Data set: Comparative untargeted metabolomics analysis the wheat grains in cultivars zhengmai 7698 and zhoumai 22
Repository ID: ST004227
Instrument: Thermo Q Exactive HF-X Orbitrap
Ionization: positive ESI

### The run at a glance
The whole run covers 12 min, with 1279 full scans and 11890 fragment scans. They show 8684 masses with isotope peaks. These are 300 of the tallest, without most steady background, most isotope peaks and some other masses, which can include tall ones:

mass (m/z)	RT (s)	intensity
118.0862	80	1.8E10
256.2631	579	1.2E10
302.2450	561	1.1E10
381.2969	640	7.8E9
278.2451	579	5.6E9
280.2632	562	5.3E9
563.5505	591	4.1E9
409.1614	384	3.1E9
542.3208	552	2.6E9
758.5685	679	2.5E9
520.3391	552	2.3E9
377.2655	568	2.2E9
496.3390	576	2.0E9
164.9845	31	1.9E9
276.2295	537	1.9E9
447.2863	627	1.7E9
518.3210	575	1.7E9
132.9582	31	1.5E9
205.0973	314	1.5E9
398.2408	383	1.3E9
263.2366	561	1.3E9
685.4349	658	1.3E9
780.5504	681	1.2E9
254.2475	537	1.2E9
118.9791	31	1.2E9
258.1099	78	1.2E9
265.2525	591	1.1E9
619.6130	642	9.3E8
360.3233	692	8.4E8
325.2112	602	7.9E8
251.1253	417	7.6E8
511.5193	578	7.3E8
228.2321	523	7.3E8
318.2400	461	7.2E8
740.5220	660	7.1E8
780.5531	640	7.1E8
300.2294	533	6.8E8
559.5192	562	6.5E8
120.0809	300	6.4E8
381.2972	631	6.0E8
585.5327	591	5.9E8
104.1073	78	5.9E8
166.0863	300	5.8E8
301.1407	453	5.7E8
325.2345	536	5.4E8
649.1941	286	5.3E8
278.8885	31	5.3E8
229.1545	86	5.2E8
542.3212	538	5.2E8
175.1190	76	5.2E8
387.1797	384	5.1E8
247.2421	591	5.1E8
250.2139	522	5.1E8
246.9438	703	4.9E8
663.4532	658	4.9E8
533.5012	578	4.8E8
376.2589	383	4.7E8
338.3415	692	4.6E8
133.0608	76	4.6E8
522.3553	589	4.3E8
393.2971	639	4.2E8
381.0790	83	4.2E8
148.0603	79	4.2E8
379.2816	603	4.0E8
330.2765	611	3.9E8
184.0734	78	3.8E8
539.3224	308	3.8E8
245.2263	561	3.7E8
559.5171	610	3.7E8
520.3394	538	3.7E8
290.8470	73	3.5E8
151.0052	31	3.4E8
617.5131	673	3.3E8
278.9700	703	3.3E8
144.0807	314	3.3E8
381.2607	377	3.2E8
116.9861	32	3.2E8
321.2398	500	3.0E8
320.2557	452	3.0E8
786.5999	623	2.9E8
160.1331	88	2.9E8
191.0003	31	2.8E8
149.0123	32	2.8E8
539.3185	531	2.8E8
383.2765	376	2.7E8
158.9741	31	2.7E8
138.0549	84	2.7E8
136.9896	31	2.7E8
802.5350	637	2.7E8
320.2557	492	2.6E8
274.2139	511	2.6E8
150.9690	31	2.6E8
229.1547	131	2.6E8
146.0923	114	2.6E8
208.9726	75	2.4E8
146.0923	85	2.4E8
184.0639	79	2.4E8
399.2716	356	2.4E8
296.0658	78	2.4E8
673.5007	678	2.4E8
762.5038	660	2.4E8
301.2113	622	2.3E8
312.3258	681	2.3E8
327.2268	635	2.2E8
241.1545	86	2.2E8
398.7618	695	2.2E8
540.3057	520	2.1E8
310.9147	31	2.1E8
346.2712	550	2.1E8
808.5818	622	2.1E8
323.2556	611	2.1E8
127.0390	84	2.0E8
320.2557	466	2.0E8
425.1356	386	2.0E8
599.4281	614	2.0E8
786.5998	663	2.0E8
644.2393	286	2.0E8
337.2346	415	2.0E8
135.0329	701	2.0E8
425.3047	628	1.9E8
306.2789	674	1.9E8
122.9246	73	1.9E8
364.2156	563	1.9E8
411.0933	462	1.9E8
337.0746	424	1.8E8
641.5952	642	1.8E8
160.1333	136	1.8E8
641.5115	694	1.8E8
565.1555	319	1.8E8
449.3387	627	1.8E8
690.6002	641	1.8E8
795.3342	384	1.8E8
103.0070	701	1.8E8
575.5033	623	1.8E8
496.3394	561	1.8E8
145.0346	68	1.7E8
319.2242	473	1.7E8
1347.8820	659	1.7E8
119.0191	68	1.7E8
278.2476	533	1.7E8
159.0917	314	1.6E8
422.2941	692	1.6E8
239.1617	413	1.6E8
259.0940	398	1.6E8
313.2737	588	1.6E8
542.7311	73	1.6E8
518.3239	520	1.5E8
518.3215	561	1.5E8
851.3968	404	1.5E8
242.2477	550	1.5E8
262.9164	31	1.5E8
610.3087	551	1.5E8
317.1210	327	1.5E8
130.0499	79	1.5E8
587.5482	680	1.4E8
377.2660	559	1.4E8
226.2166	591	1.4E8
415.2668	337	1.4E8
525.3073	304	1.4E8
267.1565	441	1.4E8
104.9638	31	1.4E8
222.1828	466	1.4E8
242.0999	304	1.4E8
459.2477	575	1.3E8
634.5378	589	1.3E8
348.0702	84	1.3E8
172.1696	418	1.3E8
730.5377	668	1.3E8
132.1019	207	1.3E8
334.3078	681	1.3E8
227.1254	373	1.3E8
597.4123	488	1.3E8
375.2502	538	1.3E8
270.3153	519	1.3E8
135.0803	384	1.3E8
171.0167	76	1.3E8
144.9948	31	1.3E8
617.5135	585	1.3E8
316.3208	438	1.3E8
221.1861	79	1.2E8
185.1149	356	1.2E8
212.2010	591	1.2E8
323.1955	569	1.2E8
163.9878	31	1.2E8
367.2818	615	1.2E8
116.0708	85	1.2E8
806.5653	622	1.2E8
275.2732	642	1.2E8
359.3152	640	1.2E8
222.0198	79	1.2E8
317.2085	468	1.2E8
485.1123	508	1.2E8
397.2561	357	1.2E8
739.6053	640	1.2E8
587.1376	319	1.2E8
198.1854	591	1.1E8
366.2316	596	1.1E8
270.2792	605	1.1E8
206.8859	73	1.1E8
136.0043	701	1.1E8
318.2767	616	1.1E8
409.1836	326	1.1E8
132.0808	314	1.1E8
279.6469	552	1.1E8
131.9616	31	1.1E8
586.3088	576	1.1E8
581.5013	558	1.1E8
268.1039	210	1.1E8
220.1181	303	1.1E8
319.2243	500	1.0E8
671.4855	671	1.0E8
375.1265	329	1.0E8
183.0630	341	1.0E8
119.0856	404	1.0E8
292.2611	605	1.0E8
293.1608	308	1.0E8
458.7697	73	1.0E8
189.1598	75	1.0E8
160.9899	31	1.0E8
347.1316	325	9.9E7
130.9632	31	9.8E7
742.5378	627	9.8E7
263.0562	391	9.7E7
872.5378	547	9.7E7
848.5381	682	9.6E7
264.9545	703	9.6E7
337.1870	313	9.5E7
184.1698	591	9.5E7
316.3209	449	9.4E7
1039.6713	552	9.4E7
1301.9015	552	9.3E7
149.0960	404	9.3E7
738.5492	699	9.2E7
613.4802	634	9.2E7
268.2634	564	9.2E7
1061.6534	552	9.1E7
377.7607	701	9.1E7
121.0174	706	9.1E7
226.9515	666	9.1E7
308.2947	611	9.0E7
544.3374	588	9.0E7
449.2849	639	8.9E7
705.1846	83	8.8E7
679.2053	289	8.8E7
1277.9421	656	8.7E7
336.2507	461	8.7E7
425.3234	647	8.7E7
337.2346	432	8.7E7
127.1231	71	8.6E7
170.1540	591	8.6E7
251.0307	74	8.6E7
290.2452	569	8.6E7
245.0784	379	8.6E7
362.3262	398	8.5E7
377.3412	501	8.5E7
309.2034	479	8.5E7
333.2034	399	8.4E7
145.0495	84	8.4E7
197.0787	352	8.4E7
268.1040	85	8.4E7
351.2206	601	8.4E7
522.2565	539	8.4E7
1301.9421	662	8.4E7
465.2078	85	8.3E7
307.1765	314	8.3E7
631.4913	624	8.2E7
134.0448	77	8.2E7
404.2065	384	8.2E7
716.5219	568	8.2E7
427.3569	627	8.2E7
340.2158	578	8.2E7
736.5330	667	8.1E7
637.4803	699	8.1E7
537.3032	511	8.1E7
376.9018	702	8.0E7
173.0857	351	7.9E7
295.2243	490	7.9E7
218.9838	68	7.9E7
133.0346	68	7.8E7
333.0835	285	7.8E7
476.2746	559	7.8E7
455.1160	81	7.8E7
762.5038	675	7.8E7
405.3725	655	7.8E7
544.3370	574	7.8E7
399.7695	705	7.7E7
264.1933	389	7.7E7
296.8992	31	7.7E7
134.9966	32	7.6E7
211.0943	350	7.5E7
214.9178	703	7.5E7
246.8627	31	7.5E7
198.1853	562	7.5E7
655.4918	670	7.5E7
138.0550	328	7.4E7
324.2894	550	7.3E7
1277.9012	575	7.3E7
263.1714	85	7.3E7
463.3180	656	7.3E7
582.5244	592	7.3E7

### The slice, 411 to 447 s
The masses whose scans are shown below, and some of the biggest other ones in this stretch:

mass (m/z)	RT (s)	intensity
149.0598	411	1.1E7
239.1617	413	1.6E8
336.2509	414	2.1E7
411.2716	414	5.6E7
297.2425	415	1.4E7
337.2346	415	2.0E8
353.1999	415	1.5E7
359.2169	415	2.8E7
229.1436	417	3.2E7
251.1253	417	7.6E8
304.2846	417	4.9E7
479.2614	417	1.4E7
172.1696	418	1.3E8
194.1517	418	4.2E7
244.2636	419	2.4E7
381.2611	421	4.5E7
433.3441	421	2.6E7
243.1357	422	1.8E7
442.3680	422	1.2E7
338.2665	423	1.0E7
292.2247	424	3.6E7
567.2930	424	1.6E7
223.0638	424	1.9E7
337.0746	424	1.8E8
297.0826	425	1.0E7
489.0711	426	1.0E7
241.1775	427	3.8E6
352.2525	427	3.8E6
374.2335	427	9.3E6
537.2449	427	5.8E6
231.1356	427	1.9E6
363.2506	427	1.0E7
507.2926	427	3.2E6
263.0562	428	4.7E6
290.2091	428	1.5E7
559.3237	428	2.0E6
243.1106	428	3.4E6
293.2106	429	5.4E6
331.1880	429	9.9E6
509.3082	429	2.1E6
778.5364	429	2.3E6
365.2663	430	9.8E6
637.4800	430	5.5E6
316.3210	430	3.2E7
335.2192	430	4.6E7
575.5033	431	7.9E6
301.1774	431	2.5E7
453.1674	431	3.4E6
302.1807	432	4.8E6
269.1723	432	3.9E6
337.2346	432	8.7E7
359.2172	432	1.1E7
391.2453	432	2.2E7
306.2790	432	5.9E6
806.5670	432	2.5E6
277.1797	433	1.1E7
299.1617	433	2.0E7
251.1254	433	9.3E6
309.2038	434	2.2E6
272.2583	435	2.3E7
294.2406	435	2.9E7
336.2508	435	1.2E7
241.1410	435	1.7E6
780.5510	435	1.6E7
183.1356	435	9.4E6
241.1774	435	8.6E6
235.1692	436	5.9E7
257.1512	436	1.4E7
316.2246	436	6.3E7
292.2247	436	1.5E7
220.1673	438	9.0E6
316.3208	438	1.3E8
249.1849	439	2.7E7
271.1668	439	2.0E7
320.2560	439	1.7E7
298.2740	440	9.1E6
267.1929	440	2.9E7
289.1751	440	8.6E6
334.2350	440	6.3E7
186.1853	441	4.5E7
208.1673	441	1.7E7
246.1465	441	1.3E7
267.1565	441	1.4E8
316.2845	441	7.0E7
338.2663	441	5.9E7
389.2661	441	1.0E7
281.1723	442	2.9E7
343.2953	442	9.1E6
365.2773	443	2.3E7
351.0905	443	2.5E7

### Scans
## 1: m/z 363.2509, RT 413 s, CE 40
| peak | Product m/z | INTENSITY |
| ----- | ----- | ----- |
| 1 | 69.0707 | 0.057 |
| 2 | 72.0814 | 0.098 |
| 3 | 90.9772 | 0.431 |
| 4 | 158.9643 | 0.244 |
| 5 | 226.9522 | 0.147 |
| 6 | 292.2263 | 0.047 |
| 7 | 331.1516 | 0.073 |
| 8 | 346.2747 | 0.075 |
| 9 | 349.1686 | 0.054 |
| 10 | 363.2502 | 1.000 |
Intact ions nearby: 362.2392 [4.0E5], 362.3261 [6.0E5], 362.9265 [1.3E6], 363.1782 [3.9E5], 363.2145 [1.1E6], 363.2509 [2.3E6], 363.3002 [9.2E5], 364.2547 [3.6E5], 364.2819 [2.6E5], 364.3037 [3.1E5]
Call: Composition C20H36NaO4+; not identified further. This ion alone may not settle the call. The spectrum may be mixed.

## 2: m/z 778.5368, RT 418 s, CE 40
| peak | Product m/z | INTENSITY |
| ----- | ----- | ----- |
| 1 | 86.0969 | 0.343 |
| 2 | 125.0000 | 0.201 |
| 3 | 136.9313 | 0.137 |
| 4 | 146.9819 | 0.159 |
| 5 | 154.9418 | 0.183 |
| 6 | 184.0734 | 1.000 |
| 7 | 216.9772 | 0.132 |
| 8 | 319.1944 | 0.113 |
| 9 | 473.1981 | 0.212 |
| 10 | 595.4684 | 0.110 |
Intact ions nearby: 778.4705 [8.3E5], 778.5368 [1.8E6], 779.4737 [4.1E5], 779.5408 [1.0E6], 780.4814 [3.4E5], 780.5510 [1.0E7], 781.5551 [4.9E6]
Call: Likely formula C44H76NO8P ([M+H]+, ion C44H77NO8P+). (p = 0.86).
Annotated peaks: 319.1944 C22H25NO+•; 216.9772 C6H4NO6P+•; 184.0734 C5H15NO4P+; 125.0000 C2H6O4P+; 86.0969 C5H12N+

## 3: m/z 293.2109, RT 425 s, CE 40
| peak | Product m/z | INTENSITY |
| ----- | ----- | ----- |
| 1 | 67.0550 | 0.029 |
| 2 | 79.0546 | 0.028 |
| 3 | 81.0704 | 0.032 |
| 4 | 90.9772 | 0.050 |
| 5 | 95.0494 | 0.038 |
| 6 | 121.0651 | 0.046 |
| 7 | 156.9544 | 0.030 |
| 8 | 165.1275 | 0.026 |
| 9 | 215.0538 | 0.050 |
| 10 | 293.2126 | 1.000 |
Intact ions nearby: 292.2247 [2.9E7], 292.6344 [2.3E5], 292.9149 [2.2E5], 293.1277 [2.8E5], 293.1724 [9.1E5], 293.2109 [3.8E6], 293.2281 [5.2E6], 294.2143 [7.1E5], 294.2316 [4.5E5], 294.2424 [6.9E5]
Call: Composition C18H29O3+; not identified further. (p = 0.98) The spectrum may be mixed.
Annotated peaks: 293.2126 precursor; 165.1275 C11H17O+; 121.0651 C8H9O+; 95.0494 C6H7O+; 81.0704 C6H9+; 79.0546 C6H7+; 67.0550 C5H7+

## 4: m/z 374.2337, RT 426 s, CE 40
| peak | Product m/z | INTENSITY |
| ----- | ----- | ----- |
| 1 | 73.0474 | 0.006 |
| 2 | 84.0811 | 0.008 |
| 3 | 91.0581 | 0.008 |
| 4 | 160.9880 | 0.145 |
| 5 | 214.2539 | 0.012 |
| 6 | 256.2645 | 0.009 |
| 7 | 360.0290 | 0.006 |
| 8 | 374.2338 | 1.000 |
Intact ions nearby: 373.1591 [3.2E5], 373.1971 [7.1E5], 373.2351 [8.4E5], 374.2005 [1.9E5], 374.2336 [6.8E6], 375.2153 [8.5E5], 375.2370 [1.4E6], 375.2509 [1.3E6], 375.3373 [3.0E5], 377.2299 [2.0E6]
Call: [M+Na]+ of C17H37NO4S; probably dodecyl-(2-hydroxy-3-sulfopropyl)-dimethylazanium, CCCCCCCCCCCC[N+](C)(C)CC(O)CS(=O)(=O)[O-] or a near isomer. (p = 0.74).
Annotated peaks: 374.2338 precursor; 256.2645 C16H34NO+; 214.2539 C14H32N+; 160.9880 C3H6NaO4S+; 91.0581 C4H11S+; 84.0811 C5H10N+

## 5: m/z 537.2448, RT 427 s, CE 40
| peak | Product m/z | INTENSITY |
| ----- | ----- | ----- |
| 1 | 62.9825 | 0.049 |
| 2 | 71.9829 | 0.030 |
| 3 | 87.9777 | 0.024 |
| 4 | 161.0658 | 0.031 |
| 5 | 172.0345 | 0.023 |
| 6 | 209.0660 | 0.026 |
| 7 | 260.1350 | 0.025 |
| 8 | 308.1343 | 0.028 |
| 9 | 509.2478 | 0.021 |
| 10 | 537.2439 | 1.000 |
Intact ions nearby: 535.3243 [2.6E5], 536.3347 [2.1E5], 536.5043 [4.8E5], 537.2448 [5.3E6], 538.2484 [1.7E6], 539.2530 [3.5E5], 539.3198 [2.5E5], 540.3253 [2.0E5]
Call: Not annotated.

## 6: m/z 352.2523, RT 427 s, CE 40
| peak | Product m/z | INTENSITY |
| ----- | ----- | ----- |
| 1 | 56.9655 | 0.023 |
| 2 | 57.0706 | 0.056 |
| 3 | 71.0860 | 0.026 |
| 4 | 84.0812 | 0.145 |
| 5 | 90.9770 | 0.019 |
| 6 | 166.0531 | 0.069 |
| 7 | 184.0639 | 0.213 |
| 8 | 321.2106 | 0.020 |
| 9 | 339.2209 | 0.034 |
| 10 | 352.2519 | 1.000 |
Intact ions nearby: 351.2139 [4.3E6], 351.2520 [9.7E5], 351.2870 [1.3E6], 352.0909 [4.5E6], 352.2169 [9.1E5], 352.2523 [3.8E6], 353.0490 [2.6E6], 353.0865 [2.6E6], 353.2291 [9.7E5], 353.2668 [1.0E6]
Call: Comes out with scan 4, and the two masses fit one molecule, C17H37NO4S, as [M+Na]+ there and [M+H]+ here. [M+H]+ of C17H37NO4S; probably dodecyl-(2-hydroxy-3-sulfopropyl)-dimethylazanium, CCCCCCCCCCCC[N+](C)(C)CC(O)CS(=O)(=O)[O-] or a near isomer. This ion alone may not settle the call. (p = 0.70) The spectrum may be mixed.
Annotated peaks: 352.2519 precursor; 321.2106 C16H33O4S+ loss of CH5N; 184.0639 C5H14NO4S+; 166.0531 C5H12NO3S+; 84.0812 C5H10N+; 71.0860 C5H11+; 57.0706 C4H9+

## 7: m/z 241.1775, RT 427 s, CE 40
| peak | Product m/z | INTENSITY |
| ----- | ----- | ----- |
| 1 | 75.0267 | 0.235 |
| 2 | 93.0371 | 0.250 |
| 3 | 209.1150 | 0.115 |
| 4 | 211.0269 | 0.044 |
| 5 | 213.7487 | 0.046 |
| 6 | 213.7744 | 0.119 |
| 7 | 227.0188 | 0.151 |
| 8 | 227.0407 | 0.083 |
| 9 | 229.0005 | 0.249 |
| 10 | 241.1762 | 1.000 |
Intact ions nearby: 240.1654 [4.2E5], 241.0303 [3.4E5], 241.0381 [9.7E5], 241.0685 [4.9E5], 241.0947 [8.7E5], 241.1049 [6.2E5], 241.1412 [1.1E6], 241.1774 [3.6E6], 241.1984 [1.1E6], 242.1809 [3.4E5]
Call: No confident match or formula. The spectrum may be mixed.

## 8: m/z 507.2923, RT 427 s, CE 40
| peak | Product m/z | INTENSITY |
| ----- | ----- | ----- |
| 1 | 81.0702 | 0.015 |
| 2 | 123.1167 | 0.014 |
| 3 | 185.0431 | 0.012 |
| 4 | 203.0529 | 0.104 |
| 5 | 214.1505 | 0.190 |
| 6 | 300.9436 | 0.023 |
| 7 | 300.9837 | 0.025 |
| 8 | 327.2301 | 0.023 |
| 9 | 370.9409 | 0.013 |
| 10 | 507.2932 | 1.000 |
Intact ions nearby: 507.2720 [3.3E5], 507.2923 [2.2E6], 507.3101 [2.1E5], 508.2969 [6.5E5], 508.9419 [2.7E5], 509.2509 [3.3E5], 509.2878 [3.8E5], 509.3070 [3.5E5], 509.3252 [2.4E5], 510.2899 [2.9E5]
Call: Ion formula probably C26H44NaO8+.

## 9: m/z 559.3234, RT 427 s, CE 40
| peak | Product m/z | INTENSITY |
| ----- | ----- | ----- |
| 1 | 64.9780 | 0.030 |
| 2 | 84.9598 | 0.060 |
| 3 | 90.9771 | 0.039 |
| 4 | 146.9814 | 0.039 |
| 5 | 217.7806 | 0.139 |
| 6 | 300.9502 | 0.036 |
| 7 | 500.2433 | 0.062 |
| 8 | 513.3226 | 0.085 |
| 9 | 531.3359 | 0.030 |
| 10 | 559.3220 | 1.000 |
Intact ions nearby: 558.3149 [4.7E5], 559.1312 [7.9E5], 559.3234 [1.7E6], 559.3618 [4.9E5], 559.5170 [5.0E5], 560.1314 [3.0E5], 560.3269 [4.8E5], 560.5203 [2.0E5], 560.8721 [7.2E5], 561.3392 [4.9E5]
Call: Not annotated. The spectrum may be mixed.

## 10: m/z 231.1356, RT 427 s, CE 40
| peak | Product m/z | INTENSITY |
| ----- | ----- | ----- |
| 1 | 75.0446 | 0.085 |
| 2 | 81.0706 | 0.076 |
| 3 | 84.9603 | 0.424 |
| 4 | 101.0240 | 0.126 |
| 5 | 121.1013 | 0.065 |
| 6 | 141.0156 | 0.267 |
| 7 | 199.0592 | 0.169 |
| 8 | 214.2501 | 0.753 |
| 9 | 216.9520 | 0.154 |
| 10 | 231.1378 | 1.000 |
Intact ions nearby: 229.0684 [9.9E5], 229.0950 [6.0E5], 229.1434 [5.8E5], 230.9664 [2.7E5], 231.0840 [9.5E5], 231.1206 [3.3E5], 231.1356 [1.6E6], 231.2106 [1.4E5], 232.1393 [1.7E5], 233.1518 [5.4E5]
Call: By mass alone: 121.1013 C9H13+, 101.0240 C4H5O3+, 81.0706 C6H9+, 75.0446 C3H7O2+. The spectrum may be mixed.

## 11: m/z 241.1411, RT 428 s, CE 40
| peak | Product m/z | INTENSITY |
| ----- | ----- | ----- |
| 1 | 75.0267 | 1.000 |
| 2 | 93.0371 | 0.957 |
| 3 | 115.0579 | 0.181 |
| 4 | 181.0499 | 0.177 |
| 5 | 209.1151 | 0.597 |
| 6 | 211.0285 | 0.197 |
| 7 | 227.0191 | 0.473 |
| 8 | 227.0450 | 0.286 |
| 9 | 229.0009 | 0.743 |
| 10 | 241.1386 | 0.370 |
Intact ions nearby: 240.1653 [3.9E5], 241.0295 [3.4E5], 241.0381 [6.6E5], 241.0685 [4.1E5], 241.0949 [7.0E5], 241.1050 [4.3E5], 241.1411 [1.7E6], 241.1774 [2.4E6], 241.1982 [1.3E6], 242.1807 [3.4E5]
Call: Mass differences fit CH4O to 209.1151. The spectrum may be mixed.

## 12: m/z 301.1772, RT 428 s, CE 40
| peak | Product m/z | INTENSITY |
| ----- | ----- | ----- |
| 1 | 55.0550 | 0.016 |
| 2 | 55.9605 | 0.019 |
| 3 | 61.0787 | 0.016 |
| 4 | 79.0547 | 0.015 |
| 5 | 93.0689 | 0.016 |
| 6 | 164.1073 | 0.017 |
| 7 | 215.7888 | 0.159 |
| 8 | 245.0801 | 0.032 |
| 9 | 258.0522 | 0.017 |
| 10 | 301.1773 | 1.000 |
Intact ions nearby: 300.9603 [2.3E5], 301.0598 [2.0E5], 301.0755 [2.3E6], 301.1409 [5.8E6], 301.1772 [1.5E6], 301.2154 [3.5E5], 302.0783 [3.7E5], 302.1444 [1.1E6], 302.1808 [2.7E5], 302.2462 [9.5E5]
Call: By mass alone: 79.0547 C6H7+, 55.0550 C4H7+. The spectrum may be mixed.

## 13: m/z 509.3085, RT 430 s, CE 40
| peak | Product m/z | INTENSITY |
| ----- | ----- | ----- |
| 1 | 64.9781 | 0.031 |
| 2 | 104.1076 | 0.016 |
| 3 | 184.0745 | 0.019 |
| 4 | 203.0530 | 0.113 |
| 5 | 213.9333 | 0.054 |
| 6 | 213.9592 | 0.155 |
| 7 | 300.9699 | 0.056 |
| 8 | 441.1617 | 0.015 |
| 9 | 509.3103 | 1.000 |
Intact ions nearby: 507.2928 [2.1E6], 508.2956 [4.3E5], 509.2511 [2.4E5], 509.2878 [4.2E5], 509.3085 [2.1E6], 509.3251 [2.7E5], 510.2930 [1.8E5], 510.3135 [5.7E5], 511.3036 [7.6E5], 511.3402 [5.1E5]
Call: Composition C26H46NaO8+; not identified further. A better scan would help confirm this.

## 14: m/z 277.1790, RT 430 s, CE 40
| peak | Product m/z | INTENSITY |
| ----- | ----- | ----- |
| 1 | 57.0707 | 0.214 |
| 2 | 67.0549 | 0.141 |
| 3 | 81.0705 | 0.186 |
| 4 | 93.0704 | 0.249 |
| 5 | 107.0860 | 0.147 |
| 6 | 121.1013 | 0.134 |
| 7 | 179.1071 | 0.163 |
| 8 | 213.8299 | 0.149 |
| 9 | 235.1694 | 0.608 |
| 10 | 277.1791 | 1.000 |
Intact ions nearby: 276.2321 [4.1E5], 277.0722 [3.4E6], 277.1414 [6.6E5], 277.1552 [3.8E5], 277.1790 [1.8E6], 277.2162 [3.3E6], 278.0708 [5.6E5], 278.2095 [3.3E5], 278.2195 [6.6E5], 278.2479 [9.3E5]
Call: Composition C17H25O3+; not identified further. (p = 1.00).
Annotated peaks: 277.1791 precursor; 235.1694 C15H23O2+ loss of C2H2O; 179.1071 C11H15O2+ loss of C6H10O; 121.1013 C9H13+; 107.0860 C8H11+; 93.0704 C7H9+; 81.0705 C6H9+; 67.0549 C5H7+; 57.0707 C4H9+

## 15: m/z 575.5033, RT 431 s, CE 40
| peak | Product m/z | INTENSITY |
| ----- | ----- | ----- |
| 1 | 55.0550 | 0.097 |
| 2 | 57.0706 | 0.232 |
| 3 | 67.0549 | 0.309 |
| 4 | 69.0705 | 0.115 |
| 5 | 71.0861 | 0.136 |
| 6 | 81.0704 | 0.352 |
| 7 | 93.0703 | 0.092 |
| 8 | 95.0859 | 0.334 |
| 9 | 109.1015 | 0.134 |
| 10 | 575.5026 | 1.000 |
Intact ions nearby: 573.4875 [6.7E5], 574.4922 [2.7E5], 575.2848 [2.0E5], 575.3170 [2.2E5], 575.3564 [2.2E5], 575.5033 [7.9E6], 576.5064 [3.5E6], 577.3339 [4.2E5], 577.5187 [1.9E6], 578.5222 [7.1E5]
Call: Likely formula C37H68O5 ([M+H-H2O]+, ion C37H67O4+). (p = 0.95). Likely class: Glycerolipids.
Annotated peaks: 575.5026 precursor; 109.1015 C8H13+; 95.0859 C7H11+; 93.0703 C7H9+; 81.0704 C6H9+; 71.0861 C5H11+; 69.0705 C5H9+; 67.0549 C5H7+; 57.0706 C4H9+; 55.0550 C4H7+

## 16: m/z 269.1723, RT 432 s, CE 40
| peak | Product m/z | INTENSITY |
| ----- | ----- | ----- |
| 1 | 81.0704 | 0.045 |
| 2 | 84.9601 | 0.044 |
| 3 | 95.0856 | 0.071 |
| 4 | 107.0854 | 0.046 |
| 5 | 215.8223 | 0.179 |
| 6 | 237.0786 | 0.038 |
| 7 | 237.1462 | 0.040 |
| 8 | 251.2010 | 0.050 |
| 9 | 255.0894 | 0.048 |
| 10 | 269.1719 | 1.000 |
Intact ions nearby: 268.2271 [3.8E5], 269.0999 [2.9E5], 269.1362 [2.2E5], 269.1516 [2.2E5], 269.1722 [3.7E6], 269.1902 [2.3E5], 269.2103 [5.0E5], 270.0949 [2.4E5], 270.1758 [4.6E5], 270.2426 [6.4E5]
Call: Mass differences fit CH4O to 237.1462.

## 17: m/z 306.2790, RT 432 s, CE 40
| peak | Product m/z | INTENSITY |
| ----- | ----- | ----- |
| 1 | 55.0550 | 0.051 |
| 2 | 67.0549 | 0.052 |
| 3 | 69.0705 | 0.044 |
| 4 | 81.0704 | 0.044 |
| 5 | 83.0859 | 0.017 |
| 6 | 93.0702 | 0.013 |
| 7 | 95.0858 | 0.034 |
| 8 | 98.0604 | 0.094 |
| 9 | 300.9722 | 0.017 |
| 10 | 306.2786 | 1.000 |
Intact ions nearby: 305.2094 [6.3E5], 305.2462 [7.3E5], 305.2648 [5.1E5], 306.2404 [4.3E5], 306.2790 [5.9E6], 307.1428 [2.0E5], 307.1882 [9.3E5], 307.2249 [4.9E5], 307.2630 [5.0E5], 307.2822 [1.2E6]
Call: Likely formula C20H35NO ([M+H]+, ion C20H36NO+). (p = 0.73).
Annotated peaks: 306.2786 precursor; 98.0604 C5H8NO+; 95.0858 C7H11+; 93.0702 C7H9+; 83.0859 C6H11+; 81.0704 C6H9+; 69.0705 C5H9+; 67.0549 C5H7+; 55.0550 C4H7+

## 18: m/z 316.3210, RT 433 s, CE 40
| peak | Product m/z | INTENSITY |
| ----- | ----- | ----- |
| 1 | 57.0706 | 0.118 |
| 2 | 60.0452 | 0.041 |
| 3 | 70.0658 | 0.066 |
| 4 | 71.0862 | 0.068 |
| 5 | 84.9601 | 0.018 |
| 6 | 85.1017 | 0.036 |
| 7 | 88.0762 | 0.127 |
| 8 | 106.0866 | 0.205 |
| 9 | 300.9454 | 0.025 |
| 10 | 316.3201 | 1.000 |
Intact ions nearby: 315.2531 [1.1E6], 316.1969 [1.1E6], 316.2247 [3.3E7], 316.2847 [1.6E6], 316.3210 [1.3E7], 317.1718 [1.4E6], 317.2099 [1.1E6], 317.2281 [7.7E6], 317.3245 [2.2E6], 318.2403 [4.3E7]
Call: Composition C19H42NO2+; not identified further. (p = 1.00).
Annotated peaks: 316.3201 precursor; 85.1017 C6H13+; 71.0862 C5H11+; 57.0706 C4H9+

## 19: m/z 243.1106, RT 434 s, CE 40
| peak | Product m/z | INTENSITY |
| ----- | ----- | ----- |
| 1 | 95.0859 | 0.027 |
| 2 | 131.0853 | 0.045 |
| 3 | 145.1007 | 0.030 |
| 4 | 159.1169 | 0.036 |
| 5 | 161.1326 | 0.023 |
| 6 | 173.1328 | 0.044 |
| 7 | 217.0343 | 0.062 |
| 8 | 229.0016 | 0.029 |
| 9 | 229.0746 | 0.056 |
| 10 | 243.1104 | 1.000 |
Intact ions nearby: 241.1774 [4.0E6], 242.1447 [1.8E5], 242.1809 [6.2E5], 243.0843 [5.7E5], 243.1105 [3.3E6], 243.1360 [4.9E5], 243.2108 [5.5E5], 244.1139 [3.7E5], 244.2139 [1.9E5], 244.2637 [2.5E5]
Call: Composition C12H16N2NaO2+; not identified further. This ion alone may not settle the call.

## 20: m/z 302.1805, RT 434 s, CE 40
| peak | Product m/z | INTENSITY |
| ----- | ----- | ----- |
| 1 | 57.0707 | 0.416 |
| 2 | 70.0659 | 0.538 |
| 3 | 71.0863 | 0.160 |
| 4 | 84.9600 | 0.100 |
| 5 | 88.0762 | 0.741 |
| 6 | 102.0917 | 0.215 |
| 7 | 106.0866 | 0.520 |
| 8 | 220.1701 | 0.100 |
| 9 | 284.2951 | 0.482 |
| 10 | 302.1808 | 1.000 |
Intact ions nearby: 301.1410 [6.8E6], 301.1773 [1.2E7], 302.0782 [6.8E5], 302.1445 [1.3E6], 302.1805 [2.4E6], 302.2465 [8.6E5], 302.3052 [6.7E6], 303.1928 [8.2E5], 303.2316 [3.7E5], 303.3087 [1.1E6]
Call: By mass alone: 106.0866 C4H12NO2+, 102.0917 C5H12NO+, 88.0762 C4H10NO+, 71.0863 C5H11+, 70.0659 C4H8N+, 57.0707 C4H9+. The spectrum may be mixed.

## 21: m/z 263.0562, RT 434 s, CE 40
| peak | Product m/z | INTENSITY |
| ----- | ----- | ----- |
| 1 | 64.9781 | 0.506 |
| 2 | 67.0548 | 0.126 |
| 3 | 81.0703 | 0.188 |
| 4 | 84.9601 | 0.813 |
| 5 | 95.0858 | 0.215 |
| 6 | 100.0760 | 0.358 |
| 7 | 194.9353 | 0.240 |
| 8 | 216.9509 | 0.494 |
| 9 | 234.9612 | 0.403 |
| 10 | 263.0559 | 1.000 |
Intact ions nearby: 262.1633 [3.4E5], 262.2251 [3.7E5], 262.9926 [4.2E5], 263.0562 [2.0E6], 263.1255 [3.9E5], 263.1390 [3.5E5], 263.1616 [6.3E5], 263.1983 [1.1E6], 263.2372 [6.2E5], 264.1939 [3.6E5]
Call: By mass alone: 100.0760 C5H10NO+, 67.0548 C5H7+. The spectrum may be mixed.

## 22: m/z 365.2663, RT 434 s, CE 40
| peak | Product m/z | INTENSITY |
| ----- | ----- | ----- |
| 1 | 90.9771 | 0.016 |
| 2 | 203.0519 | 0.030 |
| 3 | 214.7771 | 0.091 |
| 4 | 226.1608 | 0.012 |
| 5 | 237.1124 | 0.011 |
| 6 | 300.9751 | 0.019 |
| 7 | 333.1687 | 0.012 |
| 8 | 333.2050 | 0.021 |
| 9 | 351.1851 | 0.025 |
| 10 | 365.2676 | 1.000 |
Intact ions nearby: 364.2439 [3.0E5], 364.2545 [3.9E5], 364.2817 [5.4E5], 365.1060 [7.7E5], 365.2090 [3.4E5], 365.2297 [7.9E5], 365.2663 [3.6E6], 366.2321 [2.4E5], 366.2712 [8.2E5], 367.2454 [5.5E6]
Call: No annotation.

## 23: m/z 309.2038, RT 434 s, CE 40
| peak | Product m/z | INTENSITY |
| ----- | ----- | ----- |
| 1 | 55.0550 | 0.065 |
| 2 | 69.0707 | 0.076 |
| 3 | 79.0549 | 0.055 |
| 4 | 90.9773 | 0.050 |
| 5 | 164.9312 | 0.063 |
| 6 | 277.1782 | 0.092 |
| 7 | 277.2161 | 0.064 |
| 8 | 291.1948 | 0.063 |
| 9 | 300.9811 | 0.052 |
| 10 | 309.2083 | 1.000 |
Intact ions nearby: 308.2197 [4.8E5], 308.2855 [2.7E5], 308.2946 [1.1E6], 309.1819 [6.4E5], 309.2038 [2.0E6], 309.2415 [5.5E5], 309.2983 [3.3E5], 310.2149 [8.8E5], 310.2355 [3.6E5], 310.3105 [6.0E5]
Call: Mass differences fit H2O to 291.1948, CH4O to 277.1782. By mass alone: 79.0549 C6H7+, 69.0707 C5H9+, 55.0550 C4H7+. The spectrum may be mixed.

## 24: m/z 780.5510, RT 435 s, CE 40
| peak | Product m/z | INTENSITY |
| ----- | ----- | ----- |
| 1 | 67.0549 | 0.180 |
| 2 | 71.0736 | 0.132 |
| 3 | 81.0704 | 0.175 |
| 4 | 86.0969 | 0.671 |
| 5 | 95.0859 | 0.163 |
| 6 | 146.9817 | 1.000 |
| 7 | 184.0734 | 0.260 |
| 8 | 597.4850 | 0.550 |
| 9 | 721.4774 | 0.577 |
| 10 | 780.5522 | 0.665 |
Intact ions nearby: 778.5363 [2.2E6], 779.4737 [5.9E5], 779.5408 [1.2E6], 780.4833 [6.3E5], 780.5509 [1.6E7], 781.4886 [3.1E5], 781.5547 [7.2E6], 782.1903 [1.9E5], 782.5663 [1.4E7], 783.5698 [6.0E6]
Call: Composition C42H80NNaO8P+; not identified further. (p = 0.96).
Annotated peaks: 780.5522 precursor; 721.4774 C39H71NaO8P+ loss of C3H9N; 146.9817 C2H5NaO4P+; 95.0859 C7H11+; 86.0969 C5H12N+; 81.0704 C6H9+; 67.0549 C5H7+

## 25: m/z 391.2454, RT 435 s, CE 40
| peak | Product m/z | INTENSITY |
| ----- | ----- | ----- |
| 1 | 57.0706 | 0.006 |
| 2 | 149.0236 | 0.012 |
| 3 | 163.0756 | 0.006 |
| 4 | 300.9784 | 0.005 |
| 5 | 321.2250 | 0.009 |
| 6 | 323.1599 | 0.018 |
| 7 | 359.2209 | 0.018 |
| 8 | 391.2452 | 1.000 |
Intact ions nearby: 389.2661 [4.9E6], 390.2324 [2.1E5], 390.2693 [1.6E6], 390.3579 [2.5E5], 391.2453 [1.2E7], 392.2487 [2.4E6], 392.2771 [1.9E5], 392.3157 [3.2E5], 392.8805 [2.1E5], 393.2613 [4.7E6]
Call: Likely formula C21H36O5 ([M+Na]+, ion C21H36NaO5+). (p = 0.73).
Annotated peaks: 391.2452 precursor; 359.2209 C20H32NaO4+ loss of CH4O; 163.0756 C10H11O2+; 149.0236 C8H5O3+; 57.0706 C4H9+

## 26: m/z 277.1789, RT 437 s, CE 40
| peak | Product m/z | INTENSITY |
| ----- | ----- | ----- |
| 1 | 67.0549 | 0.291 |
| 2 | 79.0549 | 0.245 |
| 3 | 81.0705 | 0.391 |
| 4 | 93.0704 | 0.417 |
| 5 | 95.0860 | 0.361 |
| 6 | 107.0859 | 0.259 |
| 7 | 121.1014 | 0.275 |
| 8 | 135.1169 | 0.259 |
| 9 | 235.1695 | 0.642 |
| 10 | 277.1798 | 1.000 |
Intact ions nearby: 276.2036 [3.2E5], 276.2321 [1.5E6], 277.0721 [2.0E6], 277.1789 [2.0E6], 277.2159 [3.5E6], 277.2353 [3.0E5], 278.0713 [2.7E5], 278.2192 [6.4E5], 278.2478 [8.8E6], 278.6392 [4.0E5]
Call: Composition C17H25O3+; not identified further. (p = 0.99).
Annotated peaks: 277.1798 precursor; 235.1695 C15H23O2+ loss of C2H2O; 135.1169 C10H15+; 121.1014 C9H13+; 107.0859 C8H11+; 95.0860 C7H11+; 93.0704 C7H9+; 81.0705 C6H9+; 79.0549 C6H7+; 67.0549 C5H7+

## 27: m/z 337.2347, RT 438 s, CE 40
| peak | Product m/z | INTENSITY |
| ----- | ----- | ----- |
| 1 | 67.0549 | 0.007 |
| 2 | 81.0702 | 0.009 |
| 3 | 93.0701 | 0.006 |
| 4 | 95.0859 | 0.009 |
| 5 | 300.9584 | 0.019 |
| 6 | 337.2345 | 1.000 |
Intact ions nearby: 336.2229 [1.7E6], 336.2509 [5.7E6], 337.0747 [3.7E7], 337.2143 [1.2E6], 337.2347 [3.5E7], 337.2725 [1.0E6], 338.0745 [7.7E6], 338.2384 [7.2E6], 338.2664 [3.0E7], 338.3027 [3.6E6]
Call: Likely formula C18H34O4 ([M+Na]+, ion C18H34NaO4+). This ion alone may not settle the call. (p = 0.80) The spectrum may be mixed.
Annotated peaks: 337.2345 precursor; 95.0859 C7H11+; 93.0701 C7H9+; 81.0702 C6H9+; 67.0549 C5H7+

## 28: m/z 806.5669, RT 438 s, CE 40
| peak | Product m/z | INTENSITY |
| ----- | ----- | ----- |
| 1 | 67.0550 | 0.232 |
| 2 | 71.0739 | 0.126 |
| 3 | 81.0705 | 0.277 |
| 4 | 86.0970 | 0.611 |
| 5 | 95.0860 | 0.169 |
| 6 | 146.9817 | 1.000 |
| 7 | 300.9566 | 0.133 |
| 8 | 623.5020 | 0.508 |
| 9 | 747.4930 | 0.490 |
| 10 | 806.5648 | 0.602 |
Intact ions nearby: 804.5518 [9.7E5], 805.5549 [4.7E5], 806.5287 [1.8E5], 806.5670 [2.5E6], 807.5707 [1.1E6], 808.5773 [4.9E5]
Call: Likely formula C44H82NO8P ([M+Na]+, ion C44H82NNaO8P+). (p = 0.82).
Annotated peaks: 806.5648 precursor; 747.4930 C41H73NaO8P+ loss of C3H9N; 146.9817 C2H5NaO4P+; 95.0860 C7H11+; 86.0970 C5H12N+; 81.0705 C6H9+; 67.0550 C5H7+

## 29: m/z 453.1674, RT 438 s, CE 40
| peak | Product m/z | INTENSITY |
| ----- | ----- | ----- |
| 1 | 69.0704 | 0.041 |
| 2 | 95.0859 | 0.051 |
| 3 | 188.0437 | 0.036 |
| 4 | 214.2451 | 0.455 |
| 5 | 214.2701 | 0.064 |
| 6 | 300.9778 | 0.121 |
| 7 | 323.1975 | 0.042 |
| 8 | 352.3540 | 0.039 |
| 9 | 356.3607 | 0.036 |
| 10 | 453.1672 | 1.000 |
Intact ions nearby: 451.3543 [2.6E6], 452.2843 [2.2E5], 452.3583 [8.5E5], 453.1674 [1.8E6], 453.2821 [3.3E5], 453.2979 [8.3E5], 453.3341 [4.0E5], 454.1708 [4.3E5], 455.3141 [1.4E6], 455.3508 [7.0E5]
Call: Ion formula probably C24H30KO6+. This ion alone may not settle the call.

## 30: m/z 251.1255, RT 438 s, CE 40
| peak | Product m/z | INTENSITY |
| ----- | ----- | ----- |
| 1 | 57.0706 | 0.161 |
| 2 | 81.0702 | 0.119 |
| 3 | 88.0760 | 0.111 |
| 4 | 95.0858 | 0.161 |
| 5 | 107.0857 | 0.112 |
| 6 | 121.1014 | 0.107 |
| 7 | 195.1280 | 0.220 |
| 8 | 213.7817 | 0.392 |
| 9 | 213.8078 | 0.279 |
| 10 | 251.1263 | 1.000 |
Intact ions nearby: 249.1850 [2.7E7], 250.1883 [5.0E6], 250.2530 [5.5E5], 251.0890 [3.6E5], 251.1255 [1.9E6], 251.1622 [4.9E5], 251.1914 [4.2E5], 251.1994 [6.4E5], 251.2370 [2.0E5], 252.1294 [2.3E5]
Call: Ion formula probably C12H20NaO4+. This spectrum alone may not be enough to confirm it. The spectrum may be mixed.

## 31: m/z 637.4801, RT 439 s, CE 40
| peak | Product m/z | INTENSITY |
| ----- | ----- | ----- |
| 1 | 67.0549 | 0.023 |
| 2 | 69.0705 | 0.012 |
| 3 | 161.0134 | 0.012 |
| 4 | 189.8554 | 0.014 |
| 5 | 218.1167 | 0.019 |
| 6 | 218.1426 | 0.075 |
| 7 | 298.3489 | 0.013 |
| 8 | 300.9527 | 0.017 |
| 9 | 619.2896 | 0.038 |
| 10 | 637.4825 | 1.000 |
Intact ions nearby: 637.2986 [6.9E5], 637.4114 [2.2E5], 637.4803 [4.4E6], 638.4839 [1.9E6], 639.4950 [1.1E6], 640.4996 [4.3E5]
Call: By mass alone: 69.0705 C5H9+, 67.0549 C5H7+.

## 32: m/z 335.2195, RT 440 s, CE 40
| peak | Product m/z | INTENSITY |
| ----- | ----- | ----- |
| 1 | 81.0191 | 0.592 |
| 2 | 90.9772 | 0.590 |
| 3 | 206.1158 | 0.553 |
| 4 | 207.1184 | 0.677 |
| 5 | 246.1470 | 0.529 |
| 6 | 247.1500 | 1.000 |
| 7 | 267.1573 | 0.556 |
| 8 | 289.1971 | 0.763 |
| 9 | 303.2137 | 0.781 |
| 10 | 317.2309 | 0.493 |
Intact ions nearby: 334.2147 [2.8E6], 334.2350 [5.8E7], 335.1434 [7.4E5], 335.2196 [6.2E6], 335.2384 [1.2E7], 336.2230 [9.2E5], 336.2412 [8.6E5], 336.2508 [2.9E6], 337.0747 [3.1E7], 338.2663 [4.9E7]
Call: Ion formula probably C18H32NaO4+. A better scan would help confirm this. The spectrum may be mixed.

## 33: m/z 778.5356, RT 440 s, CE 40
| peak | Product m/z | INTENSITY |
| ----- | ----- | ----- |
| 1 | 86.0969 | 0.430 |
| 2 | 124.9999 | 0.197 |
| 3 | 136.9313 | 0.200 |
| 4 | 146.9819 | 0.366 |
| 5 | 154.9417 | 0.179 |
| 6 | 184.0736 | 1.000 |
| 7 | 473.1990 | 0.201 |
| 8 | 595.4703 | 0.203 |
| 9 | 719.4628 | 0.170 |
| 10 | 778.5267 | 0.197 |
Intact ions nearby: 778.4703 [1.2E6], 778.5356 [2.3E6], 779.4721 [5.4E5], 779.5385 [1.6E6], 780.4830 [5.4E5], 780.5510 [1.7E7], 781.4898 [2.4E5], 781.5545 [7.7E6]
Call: Composition C42H78NNaO8P+; not identified further. (p = 0.97). Likely class: Glycerophospholipids.
Annotated peaks: 719.4628 C39H69NaO8P+ loss of C3H9N; 146.9819 C2H5NaO4P+; 86.0969 C5H12N+

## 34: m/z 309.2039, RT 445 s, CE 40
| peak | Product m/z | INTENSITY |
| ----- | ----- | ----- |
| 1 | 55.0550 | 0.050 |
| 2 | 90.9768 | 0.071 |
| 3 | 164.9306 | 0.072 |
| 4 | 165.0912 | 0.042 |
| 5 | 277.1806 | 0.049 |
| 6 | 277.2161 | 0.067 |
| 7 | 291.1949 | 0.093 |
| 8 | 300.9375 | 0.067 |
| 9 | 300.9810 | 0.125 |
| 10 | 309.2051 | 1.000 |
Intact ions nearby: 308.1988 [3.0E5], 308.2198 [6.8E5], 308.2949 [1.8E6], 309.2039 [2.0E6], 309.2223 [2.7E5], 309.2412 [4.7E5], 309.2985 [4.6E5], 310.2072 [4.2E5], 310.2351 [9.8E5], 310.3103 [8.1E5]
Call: Ion formula probably C16H30NaO4+. This spectrum alone may not be enough to confirm it.

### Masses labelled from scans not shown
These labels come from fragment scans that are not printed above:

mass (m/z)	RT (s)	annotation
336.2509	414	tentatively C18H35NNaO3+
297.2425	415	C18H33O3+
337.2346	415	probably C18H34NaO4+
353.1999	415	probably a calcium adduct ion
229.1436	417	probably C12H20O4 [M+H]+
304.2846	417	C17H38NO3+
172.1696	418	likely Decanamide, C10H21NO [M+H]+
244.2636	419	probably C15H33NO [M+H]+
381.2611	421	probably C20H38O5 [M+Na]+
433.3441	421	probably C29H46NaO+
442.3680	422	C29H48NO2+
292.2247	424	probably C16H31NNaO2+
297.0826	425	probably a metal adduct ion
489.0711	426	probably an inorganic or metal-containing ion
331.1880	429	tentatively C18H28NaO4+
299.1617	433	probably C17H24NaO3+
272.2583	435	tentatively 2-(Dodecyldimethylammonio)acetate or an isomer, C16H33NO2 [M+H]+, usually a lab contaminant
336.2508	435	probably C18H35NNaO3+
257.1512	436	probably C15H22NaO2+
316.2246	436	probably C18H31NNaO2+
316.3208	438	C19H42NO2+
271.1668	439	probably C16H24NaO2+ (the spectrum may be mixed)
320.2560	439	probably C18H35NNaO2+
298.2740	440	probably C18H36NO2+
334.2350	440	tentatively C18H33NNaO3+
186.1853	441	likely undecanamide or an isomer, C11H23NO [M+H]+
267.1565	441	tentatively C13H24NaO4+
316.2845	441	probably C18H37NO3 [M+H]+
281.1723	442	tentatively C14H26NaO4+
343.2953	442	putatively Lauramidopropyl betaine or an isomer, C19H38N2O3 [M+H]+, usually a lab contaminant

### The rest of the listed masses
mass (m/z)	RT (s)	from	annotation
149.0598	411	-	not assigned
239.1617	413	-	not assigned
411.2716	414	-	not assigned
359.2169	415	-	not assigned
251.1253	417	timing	probably [M+Na]+ of the molecule that gives 229.1436 (C12H20O4)
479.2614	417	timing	probably [2M+Na]+ of the molecule that gives 229.1436 (C12H20O4)
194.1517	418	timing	probably [M+Na]+ of the molecule that gives 172.1696 (likely Decanamide)
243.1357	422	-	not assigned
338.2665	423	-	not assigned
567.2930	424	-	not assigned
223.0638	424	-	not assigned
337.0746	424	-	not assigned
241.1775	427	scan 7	not assigned
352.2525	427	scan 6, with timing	probably [M+H]+ of the molecule that gives 374.2335 (C17H37NO4S), usually a lab contaminant
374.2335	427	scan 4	likely dodecyl-(2-hydroxy-3-sulfopropyl)-dimethylazanium or an isomer, C17H37NO4S [M+Na]+, usually a lab contaminant
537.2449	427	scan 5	not assigned
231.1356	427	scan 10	not assigned
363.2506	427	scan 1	probably C20H36NaO4+ (the spectrum may be mixed)
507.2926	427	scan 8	tentatively C26H44NaO8+
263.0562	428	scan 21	not assigned
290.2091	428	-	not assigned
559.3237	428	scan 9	not assigned
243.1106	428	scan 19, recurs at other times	probably C12H16N2NaO2+ (perhaps background, or a peak's tail)
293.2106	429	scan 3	C18H29O3+ (the spectrum may be mixed)
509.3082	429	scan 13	probably C26H46NaO8+
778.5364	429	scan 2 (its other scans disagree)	probably C44H76NO8P [M+H]+
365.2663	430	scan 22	not assigned
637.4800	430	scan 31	not assigned
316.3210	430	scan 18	C19H42NO2+
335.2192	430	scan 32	tentatively C18H32NaO4+ (the spectrum may be mixed)
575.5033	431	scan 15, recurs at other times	probably C37H68O5 [M+H-H2O]+ (perhaps background, or a peak's tail)
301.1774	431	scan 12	not assigned
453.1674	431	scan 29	tentatively C24H30KO6+
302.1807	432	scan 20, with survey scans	probably an isotope peak of 301.1774
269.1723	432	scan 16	not assigned
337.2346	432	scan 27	probably C18H34O4 [M+Na]+ (the spectrum may be mixed)
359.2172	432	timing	probably [M+2Na-H]+ of the molecule that gives 337.2346 (C18H34O4)
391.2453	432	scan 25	probably C21H36O5 [M+Na]+
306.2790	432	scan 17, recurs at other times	probably C20H35NO [M+H]+ (perhaps background, or a peak's tail)
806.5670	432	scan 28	probably C44H82NO8P [M+Na]+
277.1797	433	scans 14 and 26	C17H25O3+
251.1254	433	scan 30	tentatively C12H20NaO4+ (the spectrum may be mixed)
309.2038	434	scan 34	tentatively C16H30NaO4+
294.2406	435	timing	probably [M+Na]+ of the molecule that gives 272.2583 (tentatively 2-(Dodecyldimethylammonio)acetate or an isomer), usually a lab contaminant
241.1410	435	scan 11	not assigned
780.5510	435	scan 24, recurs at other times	C42H80NNaO8P+ (perhaps background, or a peak's tail)
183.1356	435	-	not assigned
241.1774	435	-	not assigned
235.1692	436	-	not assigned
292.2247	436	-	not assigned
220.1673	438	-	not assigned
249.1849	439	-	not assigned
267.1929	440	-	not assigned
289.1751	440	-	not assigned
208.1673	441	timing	probably [M+Na]+ of the molecule that gives 186.1853 (likely undecanamide or an isomer)
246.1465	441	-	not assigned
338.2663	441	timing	probably [M+Na]+ of the molecule that gives 316.2845 (C18H37NO3)
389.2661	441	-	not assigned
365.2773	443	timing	probably [M+Na]+ of the molecule that gives 343.2953 (putatively Lauramidopropyl betaine or an isomer), usually a lab contaminant
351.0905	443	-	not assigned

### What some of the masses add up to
- At 417 s, 3 masses probably come from one molecule, C12H20O4: 229.1436 [M+H]+, 251.1253 [M+Na]+ and 479.2614 [2M+Na]+.
- At 418 s, 2 masses probably come from one molecule, likely Decanamide (C10H21NO): 172.1696 [M+H]+ and 194.1517 [M+Na]+.
- At 427 s, 2 masses probably come from one molecule, likely dodecyl-(2-hydroxy-3-sulfopropyl)-dimethylazanium or an isomer (C17H37NO4S), usually a lab contaminant: 374.2335 [M+Na]+ and 352.2525 [M+H]+.
- At 432 s, 2 masses probably come from one molecule, C18H34O4: 337.2346 [M+Na]+ and 359.2172 [M+2Na-H]+.
- At 435 s, 2 masses probably come from one molecule, tentatively 2-(Dodecyldimethylammonio)acetate or an isomer (C16H33NO2), usually a lab contaminant: 272.2583 [M+H]+ and 294.2406 [M+Na]+.
- At 441 s, 2 masses probably come from one molecule, likely undecanamide or an isomer (C11H23NO): 186.1853 [M+H]+ and 208.1673 [M+Na]+.
- At 441 s, 2 masses probably come from one molecule, C18H37NO3: 316.2845 [M+H]+ and 338.2663 [M+Na]+.
- At 442 s, 2 masses probably come from one molecule, putatively Lauramidopropyl betaine or an isomer (C19H38N2O3), usually a lab contaminant: 343.2953 [M+H]+ and 365.2773 [M+Na]+.